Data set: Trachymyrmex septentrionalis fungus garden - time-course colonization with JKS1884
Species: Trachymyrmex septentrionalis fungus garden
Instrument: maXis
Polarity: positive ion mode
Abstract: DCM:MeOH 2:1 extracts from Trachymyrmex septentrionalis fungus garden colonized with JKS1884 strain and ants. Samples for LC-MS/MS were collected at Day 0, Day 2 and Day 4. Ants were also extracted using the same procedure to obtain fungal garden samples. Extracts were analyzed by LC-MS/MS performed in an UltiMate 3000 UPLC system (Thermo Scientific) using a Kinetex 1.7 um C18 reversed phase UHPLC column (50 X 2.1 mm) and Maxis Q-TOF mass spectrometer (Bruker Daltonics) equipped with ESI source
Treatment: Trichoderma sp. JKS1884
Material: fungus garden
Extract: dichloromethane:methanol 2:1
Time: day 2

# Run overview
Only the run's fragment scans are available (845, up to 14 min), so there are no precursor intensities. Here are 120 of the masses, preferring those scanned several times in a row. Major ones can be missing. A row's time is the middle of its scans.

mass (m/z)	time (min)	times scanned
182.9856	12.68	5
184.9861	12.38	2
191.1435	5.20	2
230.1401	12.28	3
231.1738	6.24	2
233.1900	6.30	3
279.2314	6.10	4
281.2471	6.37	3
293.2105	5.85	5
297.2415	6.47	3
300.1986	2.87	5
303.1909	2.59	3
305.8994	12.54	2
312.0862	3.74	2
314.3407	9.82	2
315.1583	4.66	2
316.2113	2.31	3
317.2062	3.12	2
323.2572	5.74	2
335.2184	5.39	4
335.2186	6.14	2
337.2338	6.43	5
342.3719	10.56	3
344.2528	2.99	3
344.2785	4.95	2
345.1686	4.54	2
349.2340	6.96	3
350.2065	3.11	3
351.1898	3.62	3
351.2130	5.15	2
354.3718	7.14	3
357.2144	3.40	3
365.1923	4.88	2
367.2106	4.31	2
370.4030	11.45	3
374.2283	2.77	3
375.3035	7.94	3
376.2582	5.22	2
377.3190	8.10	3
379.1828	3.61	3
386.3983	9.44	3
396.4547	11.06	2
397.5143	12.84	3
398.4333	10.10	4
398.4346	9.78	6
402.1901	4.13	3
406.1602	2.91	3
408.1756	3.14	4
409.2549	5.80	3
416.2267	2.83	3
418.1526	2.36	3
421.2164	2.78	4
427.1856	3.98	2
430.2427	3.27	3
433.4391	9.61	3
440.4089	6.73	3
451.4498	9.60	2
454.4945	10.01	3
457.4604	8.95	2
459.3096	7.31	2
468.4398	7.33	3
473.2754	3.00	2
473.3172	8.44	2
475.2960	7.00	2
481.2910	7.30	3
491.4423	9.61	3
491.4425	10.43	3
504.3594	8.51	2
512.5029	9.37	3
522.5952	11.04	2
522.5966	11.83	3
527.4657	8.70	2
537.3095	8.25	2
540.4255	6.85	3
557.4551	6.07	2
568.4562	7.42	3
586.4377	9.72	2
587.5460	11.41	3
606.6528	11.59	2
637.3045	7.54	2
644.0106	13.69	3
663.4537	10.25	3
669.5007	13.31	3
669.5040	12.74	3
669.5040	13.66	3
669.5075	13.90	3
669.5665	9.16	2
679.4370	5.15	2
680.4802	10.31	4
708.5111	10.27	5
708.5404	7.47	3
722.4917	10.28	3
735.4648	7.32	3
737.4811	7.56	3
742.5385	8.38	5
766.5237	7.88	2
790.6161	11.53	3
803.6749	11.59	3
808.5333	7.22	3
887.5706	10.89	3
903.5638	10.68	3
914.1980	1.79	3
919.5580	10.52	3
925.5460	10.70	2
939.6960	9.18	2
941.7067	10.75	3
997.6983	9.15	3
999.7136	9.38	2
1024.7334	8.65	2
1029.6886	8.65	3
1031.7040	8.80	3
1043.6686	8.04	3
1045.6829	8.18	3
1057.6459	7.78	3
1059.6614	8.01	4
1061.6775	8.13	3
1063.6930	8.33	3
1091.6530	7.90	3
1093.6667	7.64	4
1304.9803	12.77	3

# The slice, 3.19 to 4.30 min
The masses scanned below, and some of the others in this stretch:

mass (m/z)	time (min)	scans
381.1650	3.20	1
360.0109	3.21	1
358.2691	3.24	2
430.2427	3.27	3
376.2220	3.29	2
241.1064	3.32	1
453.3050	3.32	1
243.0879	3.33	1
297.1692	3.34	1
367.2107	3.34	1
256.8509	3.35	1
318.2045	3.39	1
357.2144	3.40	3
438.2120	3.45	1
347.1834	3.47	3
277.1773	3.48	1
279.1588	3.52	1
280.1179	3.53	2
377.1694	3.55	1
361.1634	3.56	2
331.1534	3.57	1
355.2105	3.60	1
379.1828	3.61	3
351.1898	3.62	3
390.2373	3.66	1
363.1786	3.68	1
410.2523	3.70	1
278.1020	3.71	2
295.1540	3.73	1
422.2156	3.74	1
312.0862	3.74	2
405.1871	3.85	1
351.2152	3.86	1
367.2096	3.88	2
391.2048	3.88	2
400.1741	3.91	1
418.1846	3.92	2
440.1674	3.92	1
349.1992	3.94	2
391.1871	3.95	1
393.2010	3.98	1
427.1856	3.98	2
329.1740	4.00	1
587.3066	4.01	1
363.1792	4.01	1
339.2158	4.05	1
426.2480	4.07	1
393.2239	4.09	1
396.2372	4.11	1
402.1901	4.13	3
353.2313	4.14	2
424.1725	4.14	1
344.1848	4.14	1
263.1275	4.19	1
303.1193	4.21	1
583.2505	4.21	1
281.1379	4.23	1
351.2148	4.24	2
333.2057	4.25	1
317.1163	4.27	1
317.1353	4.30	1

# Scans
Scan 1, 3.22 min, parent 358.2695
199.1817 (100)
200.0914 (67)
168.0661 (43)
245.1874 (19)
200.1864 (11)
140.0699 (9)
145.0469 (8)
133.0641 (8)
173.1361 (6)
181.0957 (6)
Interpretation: C18H36N3O4+; most likely C18H35N3O4 as [M+H]+. No structure assigned. (p = 0.83).
Annotated peaks:
168.0661 C8H10NO3+
199.1817 C11H23N2O+ loss of C7H13NO3
200.0914 C9H14NO4+ loss of C9H22N2
245.1874 C12H25N2O3+ loss of C6H11NO

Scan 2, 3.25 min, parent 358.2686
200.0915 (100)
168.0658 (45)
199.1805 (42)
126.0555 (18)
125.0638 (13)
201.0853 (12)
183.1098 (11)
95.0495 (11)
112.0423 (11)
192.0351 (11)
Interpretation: Ion formula probably C18H36N3O4+. This scan alone may not settle the call. (p = 0.89).
Annotated peaks:
95.0495 C6H7O+
126.0555 C6H8NO2+
168.0658 C8H10NO3+
199.1805 C11H23N2O+ loss of C7H13NO3
200.0915 C9H14NO4+ loss of C9H22N2
Ranked candidates for C18H35N3O4 [M+H]+:
Leu-leu-leu, CC(C)CC(N)C(=O)NC(CC(C)C)C(=O)NC(CC(C)C)C(=O)O: 0.24
Ile-Ile-Ile, CCC(C)C(N)C(=O)NC(C(=O)NC(C(=O)O)C(C)CC)C(C)CC: 0.10
Leu-Leu-Ile, CCC(C)C(NC(=O)C(CC(C)C)NC(=O)C(N)CC(C)C)C(=O)O: 0.04
Leu-Ile-Ile, CCC(C)C(NC(=O)C(NC(=O)C(N)CC(C)C)C(C)CC)C(=O)O: 0.03
other: 0.59

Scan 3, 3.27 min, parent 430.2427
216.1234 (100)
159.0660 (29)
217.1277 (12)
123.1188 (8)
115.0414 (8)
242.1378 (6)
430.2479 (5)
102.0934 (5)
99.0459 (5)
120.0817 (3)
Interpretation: [M+H]+ of C21H35NO8; best candidate, uncertain: COC(=O)CCC(=O)OCCN1C(C)(C)CC(OC(=O)CCC(=O)OC)CC1(C)C. This scan alone may not settle the call. (p = 0.62).
Annotated peaks:
159.0660 C7H11O4+
216.1234 C10H18NO4+
430.2479 C21H36NO8+ (precursor)
Ranked candidates for C21H35NO8 [M+H]+:
COC(=O)CCC(=O)OCCN1C(C)(C)CC(OC(=O)CCC(=O)OC)CC1(C)C: 0.62
other: 0.38

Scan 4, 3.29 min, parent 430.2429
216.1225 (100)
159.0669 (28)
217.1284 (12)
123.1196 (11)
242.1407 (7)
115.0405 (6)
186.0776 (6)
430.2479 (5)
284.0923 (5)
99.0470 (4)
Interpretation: Ion formula probably C21H36NO8+. This scan alone may not settle the call.

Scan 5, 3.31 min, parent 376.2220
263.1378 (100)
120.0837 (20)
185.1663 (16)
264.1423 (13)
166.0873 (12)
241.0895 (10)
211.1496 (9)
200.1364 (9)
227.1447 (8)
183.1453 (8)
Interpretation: Ion formula probably C20H30N3O4+. This scan alone may not settle the call.

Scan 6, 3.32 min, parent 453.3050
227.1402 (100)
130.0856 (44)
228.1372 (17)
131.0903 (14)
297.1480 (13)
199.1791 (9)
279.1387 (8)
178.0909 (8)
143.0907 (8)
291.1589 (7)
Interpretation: Ion formula probably C23H41N4O5+. This scan alone may not settle the call. (p = 0.66).
Annotated peaks:
227.1402 C11H19N2O3+
297.1480 C14H21N2O5+ loss of C9H20N2

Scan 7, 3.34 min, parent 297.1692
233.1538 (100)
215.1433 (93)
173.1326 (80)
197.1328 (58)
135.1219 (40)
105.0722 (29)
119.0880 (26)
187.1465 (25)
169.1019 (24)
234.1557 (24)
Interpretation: C16H25O5+; most likely C16H24O5 as [M+H]+. No structure assigned. (p = 0.93).
Annotated peaks:
169.1019 C13H13+
173.1326 C13H17+ loss of C3H8O5
197.1328 C15H17+
215.1433 C15H19O+
233.1538 C15H21O2+ loss of CH2O2 + H2O

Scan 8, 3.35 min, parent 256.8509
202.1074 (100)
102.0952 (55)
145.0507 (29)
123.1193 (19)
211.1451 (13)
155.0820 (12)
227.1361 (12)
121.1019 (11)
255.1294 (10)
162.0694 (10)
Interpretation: No confident match or formula.

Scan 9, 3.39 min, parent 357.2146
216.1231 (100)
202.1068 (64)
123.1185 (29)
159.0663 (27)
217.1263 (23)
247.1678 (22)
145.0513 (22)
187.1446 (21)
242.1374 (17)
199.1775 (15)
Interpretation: Small ions: 123.1185 C9H15+.

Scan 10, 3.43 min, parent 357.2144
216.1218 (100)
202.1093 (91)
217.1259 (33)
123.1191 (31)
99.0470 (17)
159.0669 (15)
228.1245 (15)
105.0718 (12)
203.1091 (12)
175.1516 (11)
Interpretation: Unknown.

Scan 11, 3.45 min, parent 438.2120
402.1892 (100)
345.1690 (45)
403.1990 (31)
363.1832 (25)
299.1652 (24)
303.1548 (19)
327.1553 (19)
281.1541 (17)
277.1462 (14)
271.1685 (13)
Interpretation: Ion formula probably C22H32NO8+. This scan alone may not settle the call.

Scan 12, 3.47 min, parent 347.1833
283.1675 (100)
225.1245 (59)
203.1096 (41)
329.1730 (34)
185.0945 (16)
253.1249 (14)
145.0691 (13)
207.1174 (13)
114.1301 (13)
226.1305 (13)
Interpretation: Ion formula C20H27O5+; adduct and structure open. This scan alone may not settle the call. Much of the strong signal is not assigned to this ion.

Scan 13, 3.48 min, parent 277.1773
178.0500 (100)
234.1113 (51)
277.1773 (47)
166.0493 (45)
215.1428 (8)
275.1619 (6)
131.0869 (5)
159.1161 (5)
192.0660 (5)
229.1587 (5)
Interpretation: Ion formula probably C15H26NaO3+. This scan alone may not settle the call. Much of the strong signal is not assigned to this ion.

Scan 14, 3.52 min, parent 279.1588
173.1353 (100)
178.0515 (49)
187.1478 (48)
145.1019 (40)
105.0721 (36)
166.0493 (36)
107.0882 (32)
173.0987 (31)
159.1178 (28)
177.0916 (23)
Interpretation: Ion formula C16H23O4+; adduct and structure open. This scan alone may not settle the call. Much of the strong signal is not assigned to this ion.

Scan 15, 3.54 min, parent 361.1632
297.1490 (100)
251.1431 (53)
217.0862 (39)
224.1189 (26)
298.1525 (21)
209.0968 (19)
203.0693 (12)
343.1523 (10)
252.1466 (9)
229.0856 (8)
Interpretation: C20H25O6+; most likely C20H24O6 as [M+H]+. No structure assigned. (p = 0.96).
Annotated peaks:
209.0968 C15H13O+ loss of C5H12O5
217.0862 C13H13O3+ loss of C7H12O3
229.0856 C14H13O3+ loss of C6H12O3
251.1431 C18H19O+ loss of C2H6O5
297.1490 C19H21O3+ loss of CH2O2 + H2O

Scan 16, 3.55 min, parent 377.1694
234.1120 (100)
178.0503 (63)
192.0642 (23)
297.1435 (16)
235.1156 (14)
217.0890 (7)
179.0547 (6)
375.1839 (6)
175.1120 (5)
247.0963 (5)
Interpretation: C19H25N2O6+; most likely C19H24N2O6 as [M+H]+. No structure assigned. (p = 0.80).
Annotated peaks:
175.1120 C12H15O+
178.0503 C9H8NO3+ loss of C10H17NO3
247.0963 C14H15O4+ loss of C5H10N2O2
Ranked candidates for C19H24N2O6 [M+H]+:
CC(C)CC(C(=O)N1CCCC1C(=O)O)N1Cc2c(O)cc(O)cc2C1=O (in silico): 0.18
other: 0.82

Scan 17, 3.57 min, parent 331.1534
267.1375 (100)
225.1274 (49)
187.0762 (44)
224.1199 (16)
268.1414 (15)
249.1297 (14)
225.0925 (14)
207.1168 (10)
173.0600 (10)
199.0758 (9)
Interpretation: C19H23O5+; most likely C19H22O5 as [M+H]+. No structure assigned. (p = 0.99).
Annotated peaks:
173.0600 C11H9O2+ loss of C8H14O3
187.0762 C12H11O2+ loss of C7H12O3
199.0758 C13H11O2+ loss of C6H12O3
207.1168 C16H15+ loss of C3H8O5
224.1199 C16H16O+•
225.0925 C15H13O2+ loss of C4H10O3
225.1274 C16H17O+ loss of C3H6O4
249.1297 C18H17O+

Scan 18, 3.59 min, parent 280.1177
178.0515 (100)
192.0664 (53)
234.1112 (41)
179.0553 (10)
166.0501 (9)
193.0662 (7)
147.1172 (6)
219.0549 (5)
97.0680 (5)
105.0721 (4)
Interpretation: C14H18NO5+; most likely C14H17NO5 as [M+H]+. No structure assigned. (p = 0.96). Class: Carboxylic acids and derivatives.
Annotated peaks:
147.1172 C11H15+ loss of C3H3NO5
166.0501 C8H8NO3+ loss of C6H10O2
178.0515 C9H8NO3+ loss of C5H10O2
192.0664 C10H10NO3+ loss of C4H8O2
Ranked candidates for C14H17NO5 [M+H]+:
CC(C)CC(C(=O)O)N1Cc2c(O)cc(O)cc2C1=O (in silico): 0.22
other: 0.78

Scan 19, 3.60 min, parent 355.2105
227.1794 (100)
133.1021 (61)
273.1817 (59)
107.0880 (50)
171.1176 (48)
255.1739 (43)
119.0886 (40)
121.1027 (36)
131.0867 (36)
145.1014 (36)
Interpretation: Ion formula probably C19H31O6+. This scan alone may not settle the call. Much of the strong signal is not assigned to this ion.

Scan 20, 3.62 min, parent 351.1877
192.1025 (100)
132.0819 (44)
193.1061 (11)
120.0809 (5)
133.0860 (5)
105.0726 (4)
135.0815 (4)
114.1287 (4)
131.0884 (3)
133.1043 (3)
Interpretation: C18H27N2O5+; most likely C18H26N2O5 as [M+H]+. No structure assigned. (p = 0.90). Class: Carboxylic acids and derivatives.
Annotated peaks:
120.0809 C8H10N+
132.0819 C9H10N+
192.1025 C11H14NO2+ loss of C7H13NO3
Ranked candidates for C18H26N2O5 [M+H]+:
CC(C)CC(NC(=O)C(Cc1ccccc1)NCCC(=O)O)C(=O)O: 0.37
other: 0.63

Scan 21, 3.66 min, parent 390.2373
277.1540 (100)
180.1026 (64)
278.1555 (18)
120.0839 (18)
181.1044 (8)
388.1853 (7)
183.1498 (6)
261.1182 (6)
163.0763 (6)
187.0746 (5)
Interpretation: Ion formula probably C21H32N3O4+.

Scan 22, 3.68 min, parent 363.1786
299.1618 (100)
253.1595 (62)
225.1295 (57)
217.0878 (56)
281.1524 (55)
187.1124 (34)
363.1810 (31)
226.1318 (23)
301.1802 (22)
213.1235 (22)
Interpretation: C20H27O6+; most likely C20H26O6 as [M+H]+. No structure assigned.

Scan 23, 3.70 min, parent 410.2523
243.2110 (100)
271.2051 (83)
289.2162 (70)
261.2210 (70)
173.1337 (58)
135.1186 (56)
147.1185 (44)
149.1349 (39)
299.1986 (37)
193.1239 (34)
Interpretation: Ion formula probably C22H36NO6+. (p = 0.77).
Annotated peaks:
135.1186 C10H15+
147.1185 C11H15+
173.1337 C13H17+
193.1239 C12H17O2+
243.2110 C18H27+ loss of C4H9NO6
261.2210 C18H29O+ loss of C4H7NO5
289.2162 C19H29O2+ loss of C3H7NO4

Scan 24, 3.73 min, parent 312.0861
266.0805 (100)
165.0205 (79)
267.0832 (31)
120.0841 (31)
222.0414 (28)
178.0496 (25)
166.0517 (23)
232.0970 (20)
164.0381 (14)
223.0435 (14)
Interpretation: Ion formula C17H14NO5+; adduct and structure open. This scan alone may not settle the call.

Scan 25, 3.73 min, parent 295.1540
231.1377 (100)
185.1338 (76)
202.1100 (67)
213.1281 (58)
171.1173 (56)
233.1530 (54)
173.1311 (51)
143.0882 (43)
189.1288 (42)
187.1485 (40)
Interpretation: C16H23O5+; most likely C16H22O5 as [M+H]+. No structure assigned. (p = 0.92).
Annotated peaks:
171.1173 C13H15+ loss of C3H8O5
185.1338 C14H17+ loss of C2H6O5
187.1485 C14H19+ loss of C2H4O5
189.1288 C13H17O+ loss of C3H6O4
213.1281 C15H17O+
231.1377 C15H19O2+ loss of CH2O2 + H2O
Ranked candidates for C16H22O5 [M+H]+:
Oidiolactone e, CC1(C(=O)O)CCCC2(C)C3CC(=O)OCC3(O)C=CC12: 0.07
Oidiolactone F, CC1(C(=O)O)CCCC2(C)C1CC=C1COC(=O)CC12O: 0.04
other: 0.89

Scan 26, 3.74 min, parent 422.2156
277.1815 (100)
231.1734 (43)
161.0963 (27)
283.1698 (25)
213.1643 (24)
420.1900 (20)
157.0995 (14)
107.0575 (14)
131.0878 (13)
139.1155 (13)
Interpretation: No confident match or formula.

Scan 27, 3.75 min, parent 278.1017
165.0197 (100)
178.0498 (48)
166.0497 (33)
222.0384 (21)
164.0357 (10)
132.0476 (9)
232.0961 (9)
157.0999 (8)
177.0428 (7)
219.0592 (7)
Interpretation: C14H16NO5+; most likely C14H15NO5 as [M+H]+. No structure assigned. This scan alone may not settle the call. (p = 0.76).
Annotated peaks:
164.0357 C8H6NO3+ loss of C6H10O2
165.0197 C8H5O4+ loss of C6H11NO
166.0497 C8H8NO3+ loss of C6H8O2
178.0498 C9H8NO3+ loss of C5H8O2

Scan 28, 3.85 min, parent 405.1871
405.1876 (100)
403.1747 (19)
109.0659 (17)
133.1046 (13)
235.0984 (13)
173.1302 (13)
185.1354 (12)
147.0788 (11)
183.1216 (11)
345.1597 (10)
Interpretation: Ion formula probably C20H30NaO7+.

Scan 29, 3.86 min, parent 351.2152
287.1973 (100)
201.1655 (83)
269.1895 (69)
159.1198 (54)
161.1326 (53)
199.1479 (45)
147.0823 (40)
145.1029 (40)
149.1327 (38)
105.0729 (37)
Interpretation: Ion formula C20H31O5+; adduct and structure open. This scan alone may not settle the call.

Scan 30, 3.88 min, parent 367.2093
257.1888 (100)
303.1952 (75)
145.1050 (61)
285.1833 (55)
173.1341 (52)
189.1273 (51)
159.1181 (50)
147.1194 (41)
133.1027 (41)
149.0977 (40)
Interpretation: C20H31O6+; most likely C20H30O6 as [M+H]+. No structure assigned. (p = 0.93).
Annotated peaks:
133.1027 C10H13+
149.0977 C10H13O+
159.1181 C12H15+
173.1341 C13H17+ loss of C7H14O6
189.1273 C13H17O+ loss of C7H14O5
303.1952 C19H27O3+ loss of CH2O2 + H2O

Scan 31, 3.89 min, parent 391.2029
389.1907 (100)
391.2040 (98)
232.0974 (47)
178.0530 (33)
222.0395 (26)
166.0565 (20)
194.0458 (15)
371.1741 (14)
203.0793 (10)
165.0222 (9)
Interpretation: No confident match or formula.

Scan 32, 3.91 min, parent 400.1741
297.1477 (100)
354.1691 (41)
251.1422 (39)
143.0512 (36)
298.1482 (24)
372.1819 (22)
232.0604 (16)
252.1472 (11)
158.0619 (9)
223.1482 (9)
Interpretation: Ion formula C22H26NO6+; adduct and structure open. This scan alone may not settle the call.

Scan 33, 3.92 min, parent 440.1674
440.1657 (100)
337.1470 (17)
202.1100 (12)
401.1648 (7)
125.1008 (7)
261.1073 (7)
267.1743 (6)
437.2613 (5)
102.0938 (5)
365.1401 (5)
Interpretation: Mass differences fit C2H5NO2 to 365.1401.

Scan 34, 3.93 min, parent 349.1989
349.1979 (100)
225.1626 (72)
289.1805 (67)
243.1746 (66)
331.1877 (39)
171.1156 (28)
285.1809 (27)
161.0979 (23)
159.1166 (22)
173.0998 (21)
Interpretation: Tentative formulas, best first: C18H30NaO5+, score 0.14. Mass differences fit C2H4O2 to 289.1805.

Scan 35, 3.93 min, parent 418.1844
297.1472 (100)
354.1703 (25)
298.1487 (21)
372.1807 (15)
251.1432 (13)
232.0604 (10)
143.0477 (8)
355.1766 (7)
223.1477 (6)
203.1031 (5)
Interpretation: Ion formula probably C22H28NO7+. This scan alone may not settle the call.

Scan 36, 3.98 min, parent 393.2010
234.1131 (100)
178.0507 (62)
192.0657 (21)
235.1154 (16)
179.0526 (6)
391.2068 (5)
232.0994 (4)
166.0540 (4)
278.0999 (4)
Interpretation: Ion formula probably C20H29N2O6+. (p = 0.66).
Annotated peaks:
178.0507 C9H8NO3+
192.0657 C10H10NO3+
232.0994 C13H14NO3+ loss of C7H15NO3
234.1131 C13H16NO3+ loss of C7H13NO3

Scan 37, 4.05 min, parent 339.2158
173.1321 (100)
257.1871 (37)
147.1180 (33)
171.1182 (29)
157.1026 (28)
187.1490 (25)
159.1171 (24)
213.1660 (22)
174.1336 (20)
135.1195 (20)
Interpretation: Ion formula probably C19H31O5+.

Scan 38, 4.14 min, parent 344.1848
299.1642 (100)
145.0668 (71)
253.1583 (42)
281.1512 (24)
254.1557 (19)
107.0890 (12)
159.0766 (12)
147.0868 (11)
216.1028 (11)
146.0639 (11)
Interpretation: Ion formula C20H26NO4+; adduct and structure open. (p = 0.97).
Annotated peaks:
216.1028 C13H14NO2+ loss of C7H12O2
253.1583 C18H21O+ loss of C2H5NO3
254.1557 C17H20NO+ loss of C3H6O3
299.1642 C19H23O3+ loss of CH3NO

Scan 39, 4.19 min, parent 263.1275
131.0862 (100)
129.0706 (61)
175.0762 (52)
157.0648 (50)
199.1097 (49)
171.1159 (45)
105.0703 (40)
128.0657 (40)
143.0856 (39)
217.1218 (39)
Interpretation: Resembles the [M+H-H2O]+ spectrum of a known compound (CC1C(=O)CC2C3CCC(C(=O)O)C12CC3(C)CO, m/z 249.1485); the precursor differs by +O -H2. (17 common, 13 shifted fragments) That gives C15H19O4+. The scaffold is a hypothesis.
Annotated peaks:
105.0703 C8H9+ loss of C7H10O4
129.0706 C10H9+ loss of C5H10O4
131.0862 C10H11+ loss of C5H8O4
143.0856 C11H11+ loss of C4H8O4
157.0648 C11H9O+ loss of C4H10O3
175.0762 C11H11O2+ loss of C4H8O2

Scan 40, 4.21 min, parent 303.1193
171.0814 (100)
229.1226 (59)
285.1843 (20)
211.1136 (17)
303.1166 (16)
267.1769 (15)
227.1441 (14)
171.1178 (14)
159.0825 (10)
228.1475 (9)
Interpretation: Ion formula C15H20NaO5+; adduct and structure open. (p = 0.94).
Annotated peaks:
171.0814 C12H11O+
171.1178 C13H15+ loss of C2H5NaO5
211.1136 C15H15O+

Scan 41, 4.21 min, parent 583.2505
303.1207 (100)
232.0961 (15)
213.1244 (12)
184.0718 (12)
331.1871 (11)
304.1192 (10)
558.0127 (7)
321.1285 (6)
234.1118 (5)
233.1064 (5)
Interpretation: Ion formula probably C30H40NaO10+. (p = 0.57).
Annotated peaks:
303.1207 C15H20NaO5+

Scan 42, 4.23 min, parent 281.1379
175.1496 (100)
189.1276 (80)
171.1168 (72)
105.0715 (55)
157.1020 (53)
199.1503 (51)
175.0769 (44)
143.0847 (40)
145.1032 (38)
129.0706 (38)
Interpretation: C15H21O5+; most likely C15H20O5 as [M+H]+. No structure assigned. (p = 0.92). Class: Prenol lipids.
Annotated peaks:
105.0715 C8H9+ loss of C7H12O5
129.0706 C10H9+ loss of C5H12O5
157.1020 C12H13+ loss of C3H8O5
171.1168 C13H15+ loss of C2H6O5
175.0769 C11H11O2+ loss of C4H10O3
175.1496 C13H19+ loss of C2H2O5
189.1276 C13H17O+ loss of C2H4O4
Ranked candidates for C15H20O5 [M+H]+:
Koningic acid, CC(C)C1CCC2(CO2)C2C(=O)OCC(C(=O)O)=CC12: 0.13
CC(C)C1CCC2=C(C(=O)OC2)C1C=C(CO)C(=O)O: 0.04
other: 0.83

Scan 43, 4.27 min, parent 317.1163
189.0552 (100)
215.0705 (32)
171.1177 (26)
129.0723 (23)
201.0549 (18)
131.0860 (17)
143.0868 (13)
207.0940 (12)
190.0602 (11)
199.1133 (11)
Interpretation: [M+H]+ of C15H21ClO5; best candidate, uncertain: Heptelidic acid chlorohydrin, CC(C)C1CCC(O)(CCl)C2C(=O)OCC(C(=O)O)=CC12. Much of the strong signal is not assigned to this ion.

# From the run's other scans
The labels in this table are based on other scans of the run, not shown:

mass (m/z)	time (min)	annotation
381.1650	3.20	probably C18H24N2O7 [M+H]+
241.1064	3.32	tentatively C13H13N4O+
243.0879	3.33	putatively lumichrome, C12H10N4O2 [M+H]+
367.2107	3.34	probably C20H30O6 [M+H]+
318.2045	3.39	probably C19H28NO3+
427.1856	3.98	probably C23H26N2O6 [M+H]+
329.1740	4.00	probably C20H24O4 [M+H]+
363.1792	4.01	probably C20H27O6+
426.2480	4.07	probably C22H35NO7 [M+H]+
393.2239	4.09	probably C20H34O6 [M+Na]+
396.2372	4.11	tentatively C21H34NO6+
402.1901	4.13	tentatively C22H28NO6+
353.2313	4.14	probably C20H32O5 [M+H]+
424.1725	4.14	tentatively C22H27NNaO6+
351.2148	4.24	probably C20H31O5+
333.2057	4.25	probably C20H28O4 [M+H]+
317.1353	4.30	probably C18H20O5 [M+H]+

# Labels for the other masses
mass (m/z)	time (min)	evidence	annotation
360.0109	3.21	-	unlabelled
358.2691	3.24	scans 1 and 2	probably C18H35N3O4 [M+H]+
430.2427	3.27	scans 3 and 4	tentatively COC(=O)CCC(=O)OCCN1C(C)(C)CC(OC(=O)CCC(=O)OC)CC1(C)C, C21H35NO8 [M+H]+, usually a lab contaminant
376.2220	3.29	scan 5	tentatively C20H30N3O4+
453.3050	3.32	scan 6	tentatively C23H41N4O5+
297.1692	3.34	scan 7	probably C16H24O5 [M+H]+
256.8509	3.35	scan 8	unlabelled
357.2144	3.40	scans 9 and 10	unlabelled
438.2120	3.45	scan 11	tentatively C22H32NO8+
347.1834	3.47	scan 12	probably C20H27O5+ (the spectrum may be mixed)
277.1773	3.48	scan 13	tentatively C15H26NaO3+ (the spectrum may be mixed)
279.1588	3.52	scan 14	probably C16H23O4+ (the spectrum may be mixed)
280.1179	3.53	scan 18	probably C14H17NO5 [M+H]+
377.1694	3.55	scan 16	probably C19H24N2O6 [M+H]+
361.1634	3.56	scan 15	probably C20H24O6 [M+H]+
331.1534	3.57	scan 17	probably C19H22O5 [M+H]+
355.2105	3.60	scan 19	tentatively C19H31O6+ (the spectrum may be mixed)
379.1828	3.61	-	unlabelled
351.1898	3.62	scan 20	probably C18H26N2O5 [M+H]+
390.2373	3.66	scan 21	tentatively C21H32N3O4+
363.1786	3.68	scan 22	probably C20H26O6 [M+H]+
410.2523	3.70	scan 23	tentatively C22H36NO6+
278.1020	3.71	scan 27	probably C14H15NO5 [M+H]+
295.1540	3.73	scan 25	probably C16H22O5 [M+H]+
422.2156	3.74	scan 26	unlabelled
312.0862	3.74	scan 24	probably C17H14NO5+
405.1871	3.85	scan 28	tentatively C20H30NaO7+
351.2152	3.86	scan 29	probably C20H31O5+
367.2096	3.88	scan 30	probably C20H30O6 [M+H]+
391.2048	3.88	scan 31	unlabelled
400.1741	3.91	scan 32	probably C22H26NO6+
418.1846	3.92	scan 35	tentatively C22H28NO7+
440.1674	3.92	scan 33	unlabelled
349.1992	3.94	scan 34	unlabelled
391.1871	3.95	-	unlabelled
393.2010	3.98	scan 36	tentatively C20H29N2O6+
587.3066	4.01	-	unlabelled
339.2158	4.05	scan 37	tentatively C19H31O5+
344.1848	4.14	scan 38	C20H26NO4+
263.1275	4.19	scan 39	C15H19O4+
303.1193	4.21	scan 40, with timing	probably [M+Na]+ of the molecule that gives 281.1379 (C15H20O5)
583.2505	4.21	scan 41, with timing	probably [2M+Na]+ of the molecule that gives 281.1379 (C15H20O5)
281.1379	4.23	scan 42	probably C15H20O5 [M+H]+
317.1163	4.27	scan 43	tentatively Heptelidic acid chlorohydrin, C15H21ClO5 [M+H]+ (the spectrum may be mixed)

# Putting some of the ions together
- At 4.23 min, 3 masses probably come from one molecule, C15H20O5: 281.1379 [M+H]+, 303.1193 [M+Na]+ and 583.2505 [2M+Na]+.